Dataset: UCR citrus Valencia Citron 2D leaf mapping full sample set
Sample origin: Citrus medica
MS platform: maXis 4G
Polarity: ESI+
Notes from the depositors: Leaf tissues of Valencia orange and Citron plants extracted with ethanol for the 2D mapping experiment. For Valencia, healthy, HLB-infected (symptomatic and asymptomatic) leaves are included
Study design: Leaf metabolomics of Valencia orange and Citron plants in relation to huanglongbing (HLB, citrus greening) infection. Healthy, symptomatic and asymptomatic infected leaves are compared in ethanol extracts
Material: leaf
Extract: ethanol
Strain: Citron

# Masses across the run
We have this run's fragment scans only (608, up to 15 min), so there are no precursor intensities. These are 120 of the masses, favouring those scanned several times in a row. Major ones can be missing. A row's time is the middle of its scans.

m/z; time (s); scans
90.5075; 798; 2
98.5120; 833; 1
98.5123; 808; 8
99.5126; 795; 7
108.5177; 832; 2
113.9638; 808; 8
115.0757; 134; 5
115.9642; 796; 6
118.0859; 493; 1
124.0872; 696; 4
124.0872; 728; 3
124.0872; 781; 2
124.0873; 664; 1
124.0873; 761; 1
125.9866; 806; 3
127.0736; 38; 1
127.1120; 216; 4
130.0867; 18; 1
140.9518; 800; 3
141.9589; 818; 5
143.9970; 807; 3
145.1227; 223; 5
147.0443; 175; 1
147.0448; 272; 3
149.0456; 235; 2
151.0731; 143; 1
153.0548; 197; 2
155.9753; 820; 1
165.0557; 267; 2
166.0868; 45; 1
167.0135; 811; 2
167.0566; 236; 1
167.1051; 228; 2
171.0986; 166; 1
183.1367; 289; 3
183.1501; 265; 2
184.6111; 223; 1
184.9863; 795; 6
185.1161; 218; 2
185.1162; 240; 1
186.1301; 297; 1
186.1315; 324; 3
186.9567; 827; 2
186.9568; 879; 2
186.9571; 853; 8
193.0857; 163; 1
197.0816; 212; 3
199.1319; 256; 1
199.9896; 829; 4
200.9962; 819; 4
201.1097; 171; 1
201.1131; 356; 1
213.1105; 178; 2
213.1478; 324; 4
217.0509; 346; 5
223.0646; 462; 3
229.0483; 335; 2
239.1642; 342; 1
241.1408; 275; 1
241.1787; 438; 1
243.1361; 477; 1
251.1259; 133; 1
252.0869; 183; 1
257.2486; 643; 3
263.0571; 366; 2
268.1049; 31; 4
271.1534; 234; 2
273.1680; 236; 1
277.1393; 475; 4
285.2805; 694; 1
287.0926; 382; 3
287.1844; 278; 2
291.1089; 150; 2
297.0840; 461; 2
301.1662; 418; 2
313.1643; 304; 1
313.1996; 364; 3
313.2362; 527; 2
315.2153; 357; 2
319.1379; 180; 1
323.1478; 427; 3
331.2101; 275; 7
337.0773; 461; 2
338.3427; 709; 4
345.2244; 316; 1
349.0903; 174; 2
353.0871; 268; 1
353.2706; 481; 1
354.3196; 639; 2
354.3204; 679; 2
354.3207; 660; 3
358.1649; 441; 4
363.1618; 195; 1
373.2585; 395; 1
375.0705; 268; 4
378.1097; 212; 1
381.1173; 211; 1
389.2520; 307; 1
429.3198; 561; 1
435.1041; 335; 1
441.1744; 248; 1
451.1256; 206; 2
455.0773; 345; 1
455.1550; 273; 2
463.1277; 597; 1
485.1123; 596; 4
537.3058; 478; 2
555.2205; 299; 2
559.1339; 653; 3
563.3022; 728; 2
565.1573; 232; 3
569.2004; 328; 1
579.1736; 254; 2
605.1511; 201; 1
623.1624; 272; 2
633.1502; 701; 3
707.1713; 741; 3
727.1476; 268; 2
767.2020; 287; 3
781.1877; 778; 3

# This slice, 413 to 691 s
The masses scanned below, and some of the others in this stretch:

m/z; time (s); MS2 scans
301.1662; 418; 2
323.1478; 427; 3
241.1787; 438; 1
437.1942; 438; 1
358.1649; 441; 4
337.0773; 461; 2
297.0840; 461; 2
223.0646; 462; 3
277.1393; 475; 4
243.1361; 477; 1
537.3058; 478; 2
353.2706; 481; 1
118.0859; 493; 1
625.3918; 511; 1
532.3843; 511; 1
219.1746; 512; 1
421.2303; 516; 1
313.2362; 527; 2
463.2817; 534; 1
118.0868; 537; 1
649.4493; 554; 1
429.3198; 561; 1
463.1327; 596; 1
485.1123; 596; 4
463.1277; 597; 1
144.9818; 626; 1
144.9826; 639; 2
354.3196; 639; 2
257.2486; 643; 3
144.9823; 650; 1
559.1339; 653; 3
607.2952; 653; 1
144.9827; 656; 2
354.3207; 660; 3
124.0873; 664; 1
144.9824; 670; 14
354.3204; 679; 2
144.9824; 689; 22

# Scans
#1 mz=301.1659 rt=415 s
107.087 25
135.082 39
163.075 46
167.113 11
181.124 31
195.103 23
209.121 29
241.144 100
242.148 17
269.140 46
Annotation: Mass differences fit CH4O to 269.140, C2H4O2 to 241.144.

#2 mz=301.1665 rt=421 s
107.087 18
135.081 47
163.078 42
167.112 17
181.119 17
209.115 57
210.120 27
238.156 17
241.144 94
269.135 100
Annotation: Mass differences fit C2H4O2 to 241.144.

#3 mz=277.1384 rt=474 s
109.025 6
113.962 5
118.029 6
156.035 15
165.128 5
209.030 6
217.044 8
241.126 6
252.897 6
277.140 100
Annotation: Unassigned.

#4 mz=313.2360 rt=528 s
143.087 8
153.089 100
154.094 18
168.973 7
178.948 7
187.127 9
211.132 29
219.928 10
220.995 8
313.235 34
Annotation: Formula candidates: C18H33O4+, score 0.25.

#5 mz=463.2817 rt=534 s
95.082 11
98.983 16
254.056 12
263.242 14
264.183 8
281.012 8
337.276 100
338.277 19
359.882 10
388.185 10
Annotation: Ion formula probably C23H44O7P+.

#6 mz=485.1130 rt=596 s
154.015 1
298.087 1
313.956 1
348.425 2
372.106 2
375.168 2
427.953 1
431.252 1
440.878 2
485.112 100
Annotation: Ion formula probably C23H21F3N2NaO3S+. This ion alone may not settle the call.

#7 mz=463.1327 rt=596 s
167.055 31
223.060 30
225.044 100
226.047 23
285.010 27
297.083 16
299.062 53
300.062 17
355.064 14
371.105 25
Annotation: No annotation.

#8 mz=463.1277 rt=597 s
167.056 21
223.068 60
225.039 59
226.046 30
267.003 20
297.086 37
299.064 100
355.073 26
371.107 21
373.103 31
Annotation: Likely siloxane background ion. Estimated probability 0.89.

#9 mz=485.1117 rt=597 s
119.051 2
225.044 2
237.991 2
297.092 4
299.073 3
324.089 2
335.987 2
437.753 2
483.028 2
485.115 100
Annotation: Ion formula probably C23H21F3N2NaO3S+. This ion alone may not settle the call.

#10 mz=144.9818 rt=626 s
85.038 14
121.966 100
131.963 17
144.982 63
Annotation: Ion formula probably C5H2N2NaS+. A better scan would help confirm this. Some main peaks are unassigned, so the spectrum may be mixed.

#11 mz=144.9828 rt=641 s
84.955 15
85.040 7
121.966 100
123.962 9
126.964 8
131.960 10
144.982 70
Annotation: Ion formula probably C5H2N2NaS+. A better scan would help confirm this. Some main peaks are unassigned, so the spectrum may be mixed.

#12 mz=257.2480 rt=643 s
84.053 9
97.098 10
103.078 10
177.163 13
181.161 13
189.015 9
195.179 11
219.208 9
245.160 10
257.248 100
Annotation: Ion formula probably C16H33O2+. A better scan would help confirm this.

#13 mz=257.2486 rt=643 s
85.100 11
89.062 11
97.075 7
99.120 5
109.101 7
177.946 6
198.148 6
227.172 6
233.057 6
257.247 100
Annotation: Ion formula probably C16H33O2+. A better scan would help confirm this.

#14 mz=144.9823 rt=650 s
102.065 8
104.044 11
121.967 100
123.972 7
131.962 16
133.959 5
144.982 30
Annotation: Ion formula probably C5H2N2NaS+. A better scan would help confirm this. Some main peaks are unassigned, so the spectrum may be mixed.

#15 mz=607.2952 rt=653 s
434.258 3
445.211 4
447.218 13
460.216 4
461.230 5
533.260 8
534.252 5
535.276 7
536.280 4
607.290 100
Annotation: Ion formula probably C36H39N4O5+. A better scan would help confirm this. Estimated probability 0.71.
Annotated peaks: 607.290: C36H39N4O5+ precursor | 536.280: C35H38NO4+ (loss of CHN3O) | 434.258: C30H32N3+ (loss of C6H7NO5)

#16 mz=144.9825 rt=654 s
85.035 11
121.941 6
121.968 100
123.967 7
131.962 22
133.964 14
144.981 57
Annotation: Likely inorganic or metal-containing ion. Estimated probability 0.80.

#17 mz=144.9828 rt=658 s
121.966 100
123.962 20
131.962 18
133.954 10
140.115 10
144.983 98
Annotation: Ion formula probably C2H7ClO3P+. A better scan would help confirm this. Some main peaks are unassigned, so the spectrum may be mixed.

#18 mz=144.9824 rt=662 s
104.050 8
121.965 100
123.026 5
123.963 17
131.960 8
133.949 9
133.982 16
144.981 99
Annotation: Likely inorganic or metal-containing ion. Estimated probability 0.80.

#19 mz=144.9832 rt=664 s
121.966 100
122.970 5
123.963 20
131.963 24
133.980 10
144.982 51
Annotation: Ion formula probably C5H2N2NaS+. A better scan would help confirm this. Some main peaks are unassigned, so the spectrum may be mixed.

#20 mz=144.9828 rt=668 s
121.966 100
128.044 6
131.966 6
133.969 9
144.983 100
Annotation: Ion formula probably C5H2N2NaS+.

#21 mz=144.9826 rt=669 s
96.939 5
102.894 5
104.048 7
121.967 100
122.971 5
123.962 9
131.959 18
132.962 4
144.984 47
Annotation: Likely inorganic or metal-containing ion. Estimated probability 0.80.

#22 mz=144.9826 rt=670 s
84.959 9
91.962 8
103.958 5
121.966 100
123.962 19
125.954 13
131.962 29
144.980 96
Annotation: Likely inorganic or metal-containing ion. Estimated probability 0.80.

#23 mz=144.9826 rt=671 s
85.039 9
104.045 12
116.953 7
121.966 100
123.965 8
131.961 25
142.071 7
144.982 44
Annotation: Ion formula probably C5H2N2NaS+. A better scan would help confirm this. Some main peaks are unassigned, so the spectrum may be mixed.

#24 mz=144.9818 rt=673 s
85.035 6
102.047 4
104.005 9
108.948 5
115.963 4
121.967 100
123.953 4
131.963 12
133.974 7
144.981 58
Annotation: Ion formula probably C5H2N2NaS+. A better scan would help confirm this. Some main peaks are unassigned, so the spectrum may be mixed.

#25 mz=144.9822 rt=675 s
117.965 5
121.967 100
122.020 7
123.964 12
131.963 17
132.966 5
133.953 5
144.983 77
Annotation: Likely inorganic or metal-containing ion. Estimated probability 0.80.

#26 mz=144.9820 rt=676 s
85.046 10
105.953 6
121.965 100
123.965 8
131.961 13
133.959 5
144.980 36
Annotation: Likely inorganic or metal-containing ion. Estimated probability 0.80.

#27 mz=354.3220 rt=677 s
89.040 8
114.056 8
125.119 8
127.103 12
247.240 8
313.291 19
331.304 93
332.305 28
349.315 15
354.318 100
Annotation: Not annotated.

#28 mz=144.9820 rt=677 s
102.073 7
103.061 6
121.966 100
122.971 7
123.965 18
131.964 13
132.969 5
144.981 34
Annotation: Likely inorganic or metal-containing ion. Estimated probability 0.80.

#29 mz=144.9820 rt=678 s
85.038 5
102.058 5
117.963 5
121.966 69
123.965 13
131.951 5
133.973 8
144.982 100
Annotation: Ion formula probably C5H2N2NaS+. A better scan would help confirm this.

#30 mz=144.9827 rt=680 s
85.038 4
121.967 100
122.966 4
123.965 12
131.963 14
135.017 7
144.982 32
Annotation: Ion formula probably C5H2N2NaS+. A better scan would help confirm this. Some main peaks are unassigned, so the spectrum may be mixed.

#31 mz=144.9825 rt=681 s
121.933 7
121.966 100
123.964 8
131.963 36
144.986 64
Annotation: Likely inorganic or metal-containing ion. Estimated probability 0.80.

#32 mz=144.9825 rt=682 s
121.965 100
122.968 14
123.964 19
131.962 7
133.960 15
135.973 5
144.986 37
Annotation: Likely inorganic or metal-containing ion. Estimated probability 0.80.

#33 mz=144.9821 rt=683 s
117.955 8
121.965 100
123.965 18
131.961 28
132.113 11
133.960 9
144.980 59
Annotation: Likely inorganic or metal-containing ion. Estimated probability 0.80.

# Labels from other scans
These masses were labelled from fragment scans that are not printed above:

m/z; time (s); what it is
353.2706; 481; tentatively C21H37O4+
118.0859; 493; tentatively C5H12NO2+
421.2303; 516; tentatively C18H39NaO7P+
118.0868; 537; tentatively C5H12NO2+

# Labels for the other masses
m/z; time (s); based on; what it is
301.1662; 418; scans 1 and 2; unknown
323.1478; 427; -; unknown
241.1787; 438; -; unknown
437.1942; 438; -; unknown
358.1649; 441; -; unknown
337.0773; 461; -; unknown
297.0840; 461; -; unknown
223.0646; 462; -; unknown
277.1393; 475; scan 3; unknown
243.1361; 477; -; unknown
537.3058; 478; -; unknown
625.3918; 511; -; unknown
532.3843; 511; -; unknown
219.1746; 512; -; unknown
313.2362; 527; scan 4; unknown
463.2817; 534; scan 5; tentatively C23H44O7P+
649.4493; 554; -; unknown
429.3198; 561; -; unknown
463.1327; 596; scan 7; unknown
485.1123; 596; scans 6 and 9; tentatively C23H21F3N2NaO3S+
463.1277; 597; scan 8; probably a siloxane background ion
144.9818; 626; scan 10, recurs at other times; tentatively C5H2N2NaS+ (the spectrum may be mixed) (perhaps background, or a peak's tail)
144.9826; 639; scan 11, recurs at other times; tentatively C5H2N2NaS+ (the spectrum may be mixed) (perhaps background, or a peak's tail)
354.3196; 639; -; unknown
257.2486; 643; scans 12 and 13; tentatively C16H33O2+
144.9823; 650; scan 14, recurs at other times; tentatively C5H2N2NaS+ (the spectrum may be mixed) (perhaps background, or a peak's tail)
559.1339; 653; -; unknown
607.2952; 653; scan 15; tentatively C36H39N4O5+
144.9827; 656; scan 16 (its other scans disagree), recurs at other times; probably an inorganic or metal-containing ion (perhaps background, or a peak's tail)
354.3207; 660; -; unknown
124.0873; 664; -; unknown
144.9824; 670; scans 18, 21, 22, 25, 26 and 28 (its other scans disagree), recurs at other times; probably an inorganic or metal-containing ion (perhaps background, or a peak's tail)
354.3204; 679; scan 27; unknown
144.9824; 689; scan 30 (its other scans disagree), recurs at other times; tentatively C5H2N2NaS+ (the spectrum may be mixed) (perhaps background, or a peak's tail)